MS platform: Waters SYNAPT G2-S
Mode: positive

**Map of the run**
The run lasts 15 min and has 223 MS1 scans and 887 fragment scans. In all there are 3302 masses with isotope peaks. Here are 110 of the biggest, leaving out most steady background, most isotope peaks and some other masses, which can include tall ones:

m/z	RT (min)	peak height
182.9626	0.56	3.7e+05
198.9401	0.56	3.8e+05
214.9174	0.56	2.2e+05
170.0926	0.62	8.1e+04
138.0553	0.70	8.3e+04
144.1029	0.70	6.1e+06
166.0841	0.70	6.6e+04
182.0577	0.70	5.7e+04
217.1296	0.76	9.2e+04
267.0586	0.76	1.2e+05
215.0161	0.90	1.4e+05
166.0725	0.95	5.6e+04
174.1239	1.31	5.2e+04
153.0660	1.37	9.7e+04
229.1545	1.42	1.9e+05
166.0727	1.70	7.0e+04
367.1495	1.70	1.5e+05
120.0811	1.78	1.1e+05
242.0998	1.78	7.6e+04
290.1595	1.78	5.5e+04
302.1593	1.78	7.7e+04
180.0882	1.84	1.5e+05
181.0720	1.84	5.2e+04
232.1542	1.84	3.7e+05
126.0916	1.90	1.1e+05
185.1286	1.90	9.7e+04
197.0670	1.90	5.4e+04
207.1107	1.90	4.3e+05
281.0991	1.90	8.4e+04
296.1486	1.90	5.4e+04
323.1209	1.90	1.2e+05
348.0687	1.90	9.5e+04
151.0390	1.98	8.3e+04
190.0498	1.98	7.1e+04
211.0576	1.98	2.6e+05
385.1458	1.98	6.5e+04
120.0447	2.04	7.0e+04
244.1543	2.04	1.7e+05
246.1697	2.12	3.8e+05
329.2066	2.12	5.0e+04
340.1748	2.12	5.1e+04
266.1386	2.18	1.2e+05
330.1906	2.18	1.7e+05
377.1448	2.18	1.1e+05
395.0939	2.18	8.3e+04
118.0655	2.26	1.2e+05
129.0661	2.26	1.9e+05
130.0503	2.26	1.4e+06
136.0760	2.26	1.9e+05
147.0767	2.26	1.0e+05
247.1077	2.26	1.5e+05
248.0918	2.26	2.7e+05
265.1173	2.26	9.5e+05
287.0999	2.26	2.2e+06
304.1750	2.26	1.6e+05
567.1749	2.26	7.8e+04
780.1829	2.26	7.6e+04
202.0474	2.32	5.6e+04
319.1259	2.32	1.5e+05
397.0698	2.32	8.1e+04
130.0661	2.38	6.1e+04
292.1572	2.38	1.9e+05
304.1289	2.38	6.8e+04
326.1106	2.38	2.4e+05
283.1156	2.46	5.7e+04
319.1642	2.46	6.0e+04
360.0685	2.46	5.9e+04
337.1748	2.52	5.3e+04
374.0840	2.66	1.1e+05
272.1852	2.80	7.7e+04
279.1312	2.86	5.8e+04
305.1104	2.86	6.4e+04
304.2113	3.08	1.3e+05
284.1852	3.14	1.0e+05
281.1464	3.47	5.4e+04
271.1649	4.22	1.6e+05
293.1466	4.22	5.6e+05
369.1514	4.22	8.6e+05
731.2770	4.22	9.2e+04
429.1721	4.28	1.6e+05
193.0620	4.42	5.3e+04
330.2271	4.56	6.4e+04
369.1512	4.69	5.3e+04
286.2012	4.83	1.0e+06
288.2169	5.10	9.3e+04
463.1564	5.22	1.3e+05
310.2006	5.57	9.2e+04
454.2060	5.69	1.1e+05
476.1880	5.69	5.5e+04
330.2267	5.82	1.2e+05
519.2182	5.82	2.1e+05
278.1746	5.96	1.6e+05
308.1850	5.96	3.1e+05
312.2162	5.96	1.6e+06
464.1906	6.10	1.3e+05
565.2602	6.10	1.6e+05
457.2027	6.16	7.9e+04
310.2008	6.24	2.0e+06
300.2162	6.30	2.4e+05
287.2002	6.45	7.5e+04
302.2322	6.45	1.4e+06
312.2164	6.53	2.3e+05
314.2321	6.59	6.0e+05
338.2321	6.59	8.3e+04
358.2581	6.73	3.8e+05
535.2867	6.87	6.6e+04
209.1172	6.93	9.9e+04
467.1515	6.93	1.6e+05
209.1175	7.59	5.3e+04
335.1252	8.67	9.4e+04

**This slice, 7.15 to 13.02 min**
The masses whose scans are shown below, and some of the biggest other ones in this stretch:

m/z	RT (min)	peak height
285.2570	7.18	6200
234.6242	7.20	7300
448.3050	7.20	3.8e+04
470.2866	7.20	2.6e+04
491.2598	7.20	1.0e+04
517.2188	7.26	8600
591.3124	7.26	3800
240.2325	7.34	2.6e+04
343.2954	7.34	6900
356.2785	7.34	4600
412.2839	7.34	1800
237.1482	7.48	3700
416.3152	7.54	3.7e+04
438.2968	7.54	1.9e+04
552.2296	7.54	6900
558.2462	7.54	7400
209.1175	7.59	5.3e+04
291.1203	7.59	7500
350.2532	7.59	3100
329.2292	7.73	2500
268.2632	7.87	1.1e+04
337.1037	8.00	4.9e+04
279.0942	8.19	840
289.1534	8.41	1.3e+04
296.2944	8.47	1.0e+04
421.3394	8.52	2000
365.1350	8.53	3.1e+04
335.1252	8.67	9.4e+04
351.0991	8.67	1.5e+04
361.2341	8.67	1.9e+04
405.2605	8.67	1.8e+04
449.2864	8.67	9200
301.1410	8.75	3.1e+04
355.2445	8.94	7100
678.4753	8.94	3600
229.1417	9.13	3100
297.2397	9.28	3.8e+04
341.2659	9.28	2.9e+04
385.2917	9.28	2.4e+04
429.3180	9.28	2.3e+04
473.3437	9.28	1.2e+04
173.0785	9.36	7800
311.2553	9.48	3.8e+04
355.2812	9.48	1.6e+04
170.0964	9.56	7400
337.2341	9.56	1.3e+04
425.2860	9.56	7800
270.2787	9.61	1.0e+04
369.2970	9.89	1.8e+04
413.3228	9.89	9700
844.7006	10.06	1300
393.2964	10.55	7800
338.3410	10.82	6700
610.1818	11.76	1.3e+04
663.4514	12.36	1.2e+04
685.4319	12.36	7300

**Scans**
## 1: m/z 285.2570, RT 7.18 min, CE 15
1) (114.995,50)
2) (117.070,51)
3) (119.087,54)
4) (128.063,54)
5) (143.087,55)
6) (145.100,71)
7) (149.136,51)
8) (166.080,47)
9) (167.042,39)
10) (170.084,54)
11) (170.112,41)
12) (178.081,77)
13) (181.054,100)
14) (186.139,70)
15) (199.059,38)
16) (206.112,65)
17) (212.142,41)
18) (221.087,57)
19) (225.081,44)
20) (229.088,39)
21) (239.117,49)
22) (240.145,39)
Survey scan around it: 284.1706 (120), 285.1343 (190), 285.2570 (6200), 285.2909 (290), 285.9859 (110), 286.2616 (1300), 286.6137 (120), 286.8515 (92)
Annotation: Tentative composition C21H33+. This scan alone may not settle the call. Much of the strong signal is not assigned to this ion.

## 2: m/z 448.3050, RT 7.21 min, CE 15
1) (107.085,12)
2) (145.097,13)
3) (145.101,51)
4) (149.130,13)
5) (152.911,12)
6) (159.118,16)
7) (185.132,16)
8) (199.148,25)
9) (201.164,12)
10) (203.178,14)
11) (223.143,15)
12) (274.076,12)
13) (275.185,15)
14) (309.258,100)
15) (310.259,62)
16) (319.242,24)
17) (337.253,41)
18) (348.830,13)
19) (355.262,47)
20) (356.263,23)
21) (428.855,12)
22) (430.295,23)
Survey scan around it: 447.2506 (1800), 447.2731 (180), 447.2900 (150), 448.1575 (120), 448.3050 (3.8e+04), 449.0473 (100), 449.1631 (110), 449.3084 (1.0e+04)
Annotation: Neutral losses: H2O to 430.295. Ion C26H42NO5+, likely [M+H]+ of C26H41NO5; structure open. (p = 0.88). Class: Steroids and steroid derivatives.
Structure candidates for C26H41NO5 [M+H]+, most likely first: CC(CCC(=O)NCC(=O)O)C1CCC2C3CCC4CC(O)CCC4(C)C3CC(=O)C12C (in silico) (0.18); none of these (0.82)

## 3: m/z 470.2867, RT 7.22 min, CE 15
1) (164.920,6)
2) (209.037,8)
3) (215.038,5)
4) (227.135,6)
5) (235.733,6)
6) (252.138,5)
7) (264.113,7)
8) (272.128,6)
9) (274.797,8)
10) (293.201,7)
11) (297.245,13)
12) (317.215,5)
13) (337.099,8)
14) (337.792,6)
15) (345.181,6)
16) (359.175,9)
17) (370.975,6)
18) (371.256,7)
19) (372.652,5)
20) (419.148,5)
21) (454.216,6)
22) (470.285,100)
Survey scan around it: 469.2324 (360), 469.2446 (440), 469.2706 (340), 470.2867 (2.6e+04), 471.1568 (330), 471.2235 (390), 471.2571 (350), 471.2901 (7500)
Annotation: Appears at about the same time as scan 2, and the two masses fit one molecule, C26H41NO5, as [M+H]+ there and [M+Na]+ here. The ion is then C26H41NNaO5+.

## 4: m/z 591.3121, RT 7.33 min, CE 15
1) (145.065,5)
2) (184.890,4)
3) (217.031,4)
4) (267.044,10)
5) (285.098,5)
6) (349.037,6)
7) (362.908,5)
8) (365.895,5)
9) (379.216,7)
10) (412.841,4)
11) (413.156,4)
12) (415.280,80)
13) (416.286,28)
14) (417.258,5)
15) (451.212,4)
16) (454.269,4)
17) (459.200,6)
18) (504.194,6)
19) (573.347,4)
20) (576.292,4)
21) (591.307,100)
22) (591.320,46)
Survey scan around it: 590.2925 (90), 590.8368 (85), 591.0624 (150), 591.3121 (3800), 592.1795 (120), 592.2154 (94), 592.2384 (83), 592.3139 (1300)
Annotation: Neutral losses: C6H8O6 to 415.280. Peaks explained: 459.200 C23H32NaO8+, 415.280 C24H40NaO4+, 285.098 C13H17O7+, 145.065 C10H9O+. Tentative composition C30H48NaO10+. (p = 0.62)

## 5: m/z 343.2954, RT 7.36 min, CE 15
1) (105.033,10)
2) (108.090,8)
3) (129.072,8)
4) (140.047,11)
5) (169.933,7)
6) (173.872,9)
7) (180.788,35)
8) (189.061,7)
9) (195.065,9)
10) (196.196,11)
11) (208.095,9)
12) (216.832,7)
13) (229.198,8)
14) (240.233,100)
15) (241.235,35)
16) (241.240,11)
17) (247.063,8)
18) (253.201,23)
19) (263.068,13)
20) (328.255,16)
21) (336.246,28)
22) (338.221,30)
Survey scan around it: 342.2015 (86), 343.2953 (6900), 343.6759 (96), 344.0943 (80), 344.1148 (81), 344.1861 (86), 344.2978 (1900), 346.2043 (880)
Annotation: Peaks explained: 240.233 C15H30NO+, 105.033 C7H5O+. Tentative composition C19H39N2O3+. Much of the strong signal is not assigned to this ion.

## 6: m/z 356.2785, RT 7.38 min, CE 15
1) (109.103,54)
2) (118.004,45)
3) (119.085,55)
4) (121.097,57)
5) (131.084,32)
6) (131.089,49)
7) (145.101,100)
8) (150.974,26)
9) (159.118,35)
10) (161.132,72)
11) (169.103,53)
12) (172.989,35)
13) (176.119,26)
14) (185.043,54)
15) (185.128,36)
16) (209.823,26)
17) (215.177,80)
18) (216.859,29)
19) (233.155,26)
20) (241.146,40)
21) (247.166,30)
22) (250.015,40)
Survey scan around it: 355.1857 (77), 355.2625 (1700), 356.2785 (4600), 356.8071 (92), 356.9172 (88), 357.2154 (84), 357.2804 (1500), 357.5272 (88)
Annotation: Tentative composition C20H38NO4+. Much of the strong signal is not assigned to this ion.

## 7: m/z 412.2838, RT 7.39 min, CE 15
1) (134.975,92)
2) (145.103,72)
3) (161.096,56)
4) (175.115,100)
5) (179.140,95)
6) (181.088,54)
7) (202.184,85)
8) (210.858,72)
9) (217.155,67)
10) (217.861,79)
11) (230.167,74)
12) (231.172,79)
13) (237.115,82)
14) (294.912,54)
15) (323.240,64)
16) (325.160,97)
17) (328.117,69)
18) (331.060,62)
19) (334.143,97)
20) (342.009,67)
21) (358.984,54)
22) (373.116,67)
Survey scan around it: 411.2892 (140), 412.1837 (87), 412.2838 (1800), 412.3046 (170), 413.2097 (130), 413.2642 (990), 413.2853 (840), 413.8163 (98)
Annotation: Tentative composition C26H38NO3+. This scan alone may not settle the call. Much of the strong signal is not assigned to this ion.

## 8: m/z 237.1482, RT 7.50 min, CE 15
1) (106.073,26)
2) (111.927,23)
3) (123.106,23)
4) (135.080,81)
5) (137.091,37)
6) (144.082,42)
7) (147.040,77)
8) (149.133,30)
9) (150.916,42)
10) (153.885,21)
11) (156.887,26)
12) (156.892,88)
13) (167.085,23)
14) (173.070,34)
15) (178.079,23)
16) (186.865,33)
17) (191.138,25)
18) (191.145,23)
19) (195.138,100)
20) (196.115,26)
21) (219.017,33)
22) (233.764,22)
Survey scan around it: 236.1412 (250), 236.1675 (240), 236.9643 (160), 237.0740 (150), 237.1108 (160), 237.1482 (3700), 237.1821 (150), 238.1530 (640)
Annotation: Neutral losses: C2H2O to 195.138. Tentative composition C14H21O3+. Much of the strong signal is not assigned to this ion.

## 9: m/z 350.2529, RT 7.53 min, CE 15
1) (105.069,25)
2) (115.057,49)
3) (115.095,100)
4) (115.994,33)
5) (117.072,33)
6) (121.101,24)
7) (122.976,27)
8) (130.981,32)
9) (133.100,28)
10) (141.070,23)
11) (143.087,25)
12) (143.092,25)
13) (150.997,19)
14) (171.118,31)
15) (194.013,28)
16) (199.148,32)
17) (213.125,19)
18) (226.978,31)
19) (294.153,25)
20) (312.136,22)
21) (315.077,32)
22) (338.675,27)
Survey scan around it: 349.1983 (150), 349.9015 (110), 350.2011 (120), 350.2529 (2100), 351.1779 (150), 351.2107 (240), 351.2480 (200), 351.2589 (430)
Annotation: Fragments with one fitting formula: 143.092 C5H11N4O+, 121.101 C9H13+.

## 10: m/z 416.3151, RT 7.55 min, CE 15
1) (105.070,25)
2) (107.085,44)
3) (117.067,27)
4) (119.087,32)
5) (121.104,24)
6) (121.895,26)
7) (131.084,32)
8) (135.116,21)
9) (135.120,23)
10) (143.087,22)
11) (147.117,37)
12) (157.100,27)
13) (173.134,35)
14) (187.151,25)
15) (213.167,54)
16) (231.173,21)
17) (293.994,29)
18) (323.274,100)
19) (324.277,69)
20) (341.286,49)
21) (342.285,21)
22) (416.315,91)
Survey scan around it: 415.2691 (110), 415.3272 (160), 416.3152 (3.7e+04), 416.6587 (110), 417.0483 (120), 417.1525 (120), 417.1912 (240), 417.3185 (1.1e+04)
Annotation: Neutral losses: C2H5NO2 to 341.286. Tentative composition C26H42NO3+.

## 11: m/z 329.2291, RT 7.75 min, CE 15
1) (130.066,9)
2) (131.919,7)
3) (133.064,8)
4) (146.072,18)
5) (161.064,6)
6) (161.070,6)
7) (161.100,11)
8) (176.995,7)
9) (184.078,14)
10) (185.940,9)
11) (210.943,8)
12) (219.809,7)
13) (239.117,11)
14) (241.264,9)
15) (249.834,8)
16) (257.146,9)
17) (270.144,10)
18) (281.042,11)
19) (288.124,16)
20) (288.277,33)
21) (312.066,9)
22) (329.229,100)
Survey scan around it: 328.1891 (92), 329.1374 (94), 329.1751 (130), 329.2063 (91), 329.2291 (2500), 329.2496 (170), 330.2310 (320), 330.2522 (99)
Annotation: Unknown.

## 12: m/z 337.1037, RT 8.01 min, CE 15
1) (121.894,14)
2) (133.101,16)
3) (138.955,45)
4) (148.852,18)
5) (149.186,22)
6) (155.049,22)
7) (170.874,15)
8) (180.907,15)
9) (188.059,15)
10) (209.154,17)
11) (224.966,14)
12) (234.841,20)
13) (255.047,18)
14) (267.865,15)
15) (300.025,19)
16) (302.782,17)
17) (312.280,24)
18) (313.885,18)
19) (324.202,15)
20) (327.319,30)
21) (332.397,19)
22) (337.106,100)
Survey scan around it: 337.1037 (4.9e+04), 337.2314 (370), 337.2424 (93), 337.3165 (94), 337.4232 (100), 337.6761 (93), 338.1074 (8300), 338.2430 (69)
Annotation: Unassigned.

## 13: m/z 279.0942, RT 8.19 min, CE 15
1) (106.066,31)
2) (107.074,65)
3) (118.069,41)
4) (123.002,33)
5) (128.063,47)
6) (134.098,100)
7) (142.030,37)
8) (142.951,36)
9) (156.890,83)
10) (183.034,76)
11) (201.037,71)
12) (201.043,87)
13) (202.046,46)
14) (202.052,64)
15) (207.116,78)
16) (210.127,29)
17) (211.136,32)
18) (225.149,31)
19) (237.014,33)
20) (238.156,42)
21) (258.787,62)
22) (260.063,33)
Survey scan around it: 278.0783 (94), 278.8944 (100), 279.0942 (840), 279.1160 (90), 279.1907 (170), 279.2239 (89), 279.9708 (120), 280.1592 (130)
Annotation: The ion is C18H16OP+. This scan alone may not settle the call. Much of the strong signal is not assigned to this ion. The spectrum may be mixed.

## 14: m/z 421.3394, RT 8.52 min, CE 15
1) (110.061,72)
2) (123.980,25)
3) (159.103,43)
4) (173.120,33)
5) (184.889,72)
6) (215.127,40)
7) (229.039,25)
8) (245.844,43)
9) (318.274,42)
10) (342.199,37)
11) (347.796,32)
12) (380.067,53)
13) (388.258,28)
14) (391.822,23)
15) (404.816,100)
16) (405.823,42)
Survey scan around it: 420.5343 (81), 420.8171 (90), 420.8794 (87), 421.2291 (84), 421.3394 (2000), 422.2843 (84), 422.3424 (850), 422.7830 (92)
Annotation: The ion is C23H46N2NaO3+. Another ion of the same compound would help confirm this. Much of the strong signal is not assigned to this ion.

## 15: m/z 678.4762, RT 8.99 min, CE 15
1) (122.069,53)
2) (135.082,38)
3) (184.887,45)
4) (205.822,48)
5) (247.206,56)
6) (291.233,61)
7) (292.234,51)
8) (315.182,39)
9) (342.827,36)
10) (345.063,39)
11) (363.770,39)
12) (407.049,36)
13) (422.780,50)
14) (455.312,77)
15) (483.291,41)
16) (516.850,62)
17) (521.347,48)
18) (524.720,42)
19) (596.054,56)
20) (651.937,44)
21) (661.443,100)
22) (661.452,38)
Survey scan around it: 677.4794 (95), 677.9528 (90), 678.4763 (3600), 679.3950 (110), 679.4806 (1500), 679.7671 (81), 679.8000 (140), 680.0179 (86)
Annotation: Neutral losses: NH3 to 661.452. The ion is C35H68NO11+. This scan alone may not settle the call. Much of the strong signal is not assigned to this ion.

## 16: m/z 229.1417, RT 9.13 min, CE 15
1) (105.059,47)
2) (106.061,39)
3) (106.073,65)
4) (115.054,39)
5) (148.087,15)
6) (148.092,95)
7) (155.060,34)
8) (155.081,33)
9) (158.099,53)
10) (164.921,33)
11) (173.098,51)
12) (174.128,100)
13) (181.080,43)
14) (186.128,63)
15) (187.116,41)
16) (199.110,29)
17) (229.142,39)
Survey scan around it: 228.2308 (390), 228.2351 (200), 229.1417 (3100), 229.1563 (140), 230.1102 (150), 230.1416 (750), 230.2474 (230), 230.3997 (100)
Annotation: Unassigned.

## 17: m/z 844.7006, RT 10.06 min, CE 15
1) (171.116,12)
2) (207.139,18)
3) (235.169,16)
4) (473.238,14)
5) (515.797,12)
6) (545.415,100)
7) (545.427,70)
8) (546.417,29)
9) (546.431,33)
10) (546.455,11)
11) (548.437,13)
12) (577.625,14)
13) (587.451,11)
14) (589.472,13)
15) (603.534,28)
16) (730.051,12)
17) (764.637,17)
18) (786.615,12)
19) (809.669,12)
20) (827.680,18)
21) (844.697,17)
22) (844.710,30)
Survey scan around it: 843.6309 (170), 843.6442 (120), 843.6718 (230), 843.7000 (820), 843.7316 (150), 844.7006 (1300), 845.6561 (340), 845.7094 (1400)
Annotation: Neutral losses: NH3 to 827.680, H2O + NH3 to 809.669.

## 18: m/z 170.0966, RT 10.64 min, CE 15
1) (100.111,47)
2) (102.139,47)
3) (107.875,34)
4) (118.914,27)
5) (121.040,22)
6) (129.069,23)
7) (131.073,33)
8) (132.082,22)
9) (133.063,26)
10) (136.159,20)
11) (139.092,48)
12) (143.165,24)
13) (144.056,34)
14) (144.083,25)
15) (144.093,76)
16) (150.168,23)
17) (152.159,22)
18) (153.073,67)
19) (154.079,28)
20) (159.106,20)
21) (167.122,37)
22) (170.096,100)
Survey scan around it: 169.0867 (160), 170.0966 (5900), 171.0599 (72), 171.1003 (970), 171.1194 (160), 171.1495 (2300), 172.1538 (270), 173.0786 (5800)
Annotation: The ion is C12H12N+. This scan alone may not settle the call. Much of the strong signal is not assigned to this ion.

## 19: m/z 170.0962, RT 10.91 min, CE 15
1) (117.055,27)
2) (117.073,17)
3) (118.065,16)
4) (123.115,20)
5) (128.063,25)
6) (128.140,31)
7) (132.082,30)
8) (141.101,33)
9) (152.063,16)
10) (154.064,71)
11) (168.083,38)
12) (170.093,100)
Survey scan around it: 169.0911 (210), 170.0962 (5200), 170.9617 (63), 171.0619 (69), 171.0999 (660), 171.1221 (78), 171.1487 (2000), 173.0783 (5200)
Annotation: Fragments with one fitting formula: 132.082 C9H10N+, 118.065 C8H8N+.

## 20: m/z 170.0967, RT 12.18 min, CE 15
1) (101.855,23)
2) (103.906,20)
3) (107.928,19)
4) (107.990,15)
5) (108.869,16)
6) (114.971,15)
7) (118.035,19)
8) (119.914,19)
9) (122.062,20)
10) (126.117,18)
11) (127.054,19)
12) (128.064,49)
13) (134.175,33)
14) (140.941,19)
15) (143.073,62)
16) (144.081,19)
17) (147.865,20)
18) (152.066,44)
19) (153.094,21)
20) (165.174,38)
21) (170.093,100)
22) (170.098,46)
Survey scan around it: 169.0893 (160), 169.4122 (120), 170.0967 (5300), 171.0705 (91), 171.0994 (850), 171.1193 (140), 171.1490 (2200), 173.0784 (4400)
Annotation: Fragments with one fitting formula: 144.081 C10H10N+.

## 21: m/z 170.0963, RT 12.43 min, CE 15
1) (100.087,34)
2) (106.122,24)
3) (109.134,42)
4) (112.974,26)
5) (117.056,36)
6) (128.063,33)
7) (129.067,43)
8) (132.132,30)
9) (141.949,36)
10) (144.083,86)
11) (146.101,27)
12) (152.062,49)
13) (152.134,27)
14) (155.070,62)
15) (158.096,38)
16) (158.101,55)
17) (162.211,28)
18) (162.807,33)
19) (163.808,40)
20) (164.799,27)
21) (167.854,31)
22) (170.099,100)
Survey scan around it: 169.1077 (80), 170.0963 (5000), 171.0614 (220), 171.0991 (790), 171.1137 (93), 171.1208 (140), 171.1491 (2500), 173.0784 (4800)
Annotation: Tentative composition C12H12N+. This scan alone may not settle the call. Much of the strong signal is not assigned to this ion.

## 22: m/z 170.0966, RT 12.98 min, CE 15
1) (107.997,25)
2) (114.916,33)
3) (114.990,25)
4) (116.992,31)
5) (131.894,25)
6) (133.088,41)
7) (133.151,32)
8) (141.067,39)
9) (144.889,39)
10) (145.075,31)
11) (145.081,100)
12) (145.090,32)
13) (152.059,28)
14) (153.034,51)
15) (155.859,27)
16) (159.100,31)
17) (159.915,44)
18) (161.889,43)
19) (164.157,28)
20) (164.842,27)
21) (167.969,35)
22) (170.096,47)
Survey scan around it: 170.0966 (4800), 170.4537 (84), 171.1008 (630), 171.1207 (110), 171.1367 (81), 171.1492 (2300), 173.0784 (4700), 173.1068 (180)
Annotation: Tentative composition C12H12N+. This scan alone may not settle the call. Much of the strong signal is not assigned to this ion.

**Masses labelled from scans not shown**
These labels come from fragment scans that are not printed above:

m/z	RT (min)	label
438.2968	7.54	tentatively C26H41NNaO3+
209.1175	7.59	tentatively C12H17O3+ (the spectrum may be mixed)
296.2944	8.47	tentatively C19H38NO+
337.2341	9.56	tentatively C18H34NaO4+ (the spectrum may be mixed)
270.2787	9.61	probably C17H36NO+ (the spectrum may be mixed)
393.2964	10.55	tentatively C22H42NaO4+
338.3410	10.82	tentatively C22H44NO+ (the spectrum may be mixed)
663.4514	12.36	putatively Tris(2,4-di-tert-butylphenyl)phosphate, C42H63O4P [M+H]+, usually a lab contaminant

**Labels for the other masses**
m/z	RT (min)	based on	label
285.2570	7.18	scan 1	tentatively C21H33+ (the spectrum may be mixed)
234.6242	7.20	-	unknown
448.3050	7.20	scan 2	probably C26H41NO5 [M+H]+
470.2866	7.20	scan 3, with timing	probably [M+Na]+ of the molecule that gives 448.3050 (C26H41NO5)
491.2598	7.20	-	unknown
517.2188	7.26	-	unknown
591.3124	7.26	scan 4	tentatively C30H48NaO10+
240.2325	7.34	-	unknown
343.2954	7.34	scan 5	tentatively C19H39N2O3+ (the spectrum may be mixed)
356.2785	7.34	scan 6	tentatively C20H38NO4+ (the spectrum may be mixed)
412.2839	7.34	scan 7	tentatively C26H38NO3+ (the spectrum may be mixed)
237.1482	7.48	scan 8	tentatively C14H21O3+ (the spectrum may be mixed)
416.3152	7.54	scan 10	tentatively C26H42NO3+
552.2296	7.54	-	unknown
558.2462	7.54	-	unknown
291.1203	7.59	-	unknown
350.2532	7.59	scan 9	unknown
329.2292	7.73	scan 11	unknown
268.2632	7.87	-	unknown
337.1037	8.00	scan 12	unknown
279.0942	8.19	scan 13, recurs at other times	probably C18H16OP+ (the spectrum may be mixed) (perhaps background, or a peak's tail)
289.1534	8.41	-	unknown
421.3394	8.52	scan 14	probably C23H46N2NaO3+ (the spectrum may be mixed)
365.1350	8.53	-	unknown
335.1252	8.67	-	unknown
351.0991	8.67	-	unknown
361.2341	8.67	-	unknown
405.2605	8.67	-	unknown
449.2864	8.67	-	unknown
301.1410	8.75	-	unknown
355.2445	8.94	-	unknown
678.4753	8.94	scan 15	probably C35H68NO11+ (the spectrum may be mixed)
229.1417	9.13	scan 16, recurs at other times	unknown (perhaps background, or a peak's tail)
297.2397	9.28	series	likely an ethoxylated polymer, one of a series 44.026 Da apart in neutral mass
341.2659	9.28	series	likely an ethoxylated polymer, one of a series 44.026 Da apart in neutral mass
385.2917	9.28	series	likely an ethoxylated polymer, one of a series 44.026 Da apart in neutral mass
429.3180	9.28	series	likely an ethoxylated polymer, one of a series 44.026 Da apart in neutral mass
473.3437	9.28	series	likely an ethoxylated polymer, one of a series 44.026 Da apart in neutral mass
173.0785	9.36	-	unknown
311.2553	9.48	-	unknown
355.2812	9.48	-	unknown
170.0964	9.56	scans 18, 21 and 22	probably C12H12N+ (the spectrum may be mixed)
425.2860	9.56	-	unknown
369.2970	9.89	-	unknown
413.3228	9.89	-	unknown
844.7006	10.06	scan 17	unknown
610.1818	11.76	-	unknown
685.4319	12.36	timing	probably [M+Na]+ of the molecule that gives 663.4514 (putatively Tris(2,4-di-tert-butylphenyl)phosphate), usually a lab contaminant

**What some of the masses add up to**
- At 7.20 min, 2 masses probably come from one molecule, C26H41NO5: 448.3050 [M+H]+ and 470.2866 [M+Na]+.
- At 12.36 min, 2 masses probably come from one molecule, putatively Tris(2,4-di-tert-butylphenyl)phosphate (C42H63O4P), usually a lab contaminant: 663.4514 [M+H]+ and 685.4319 [M+Na]+.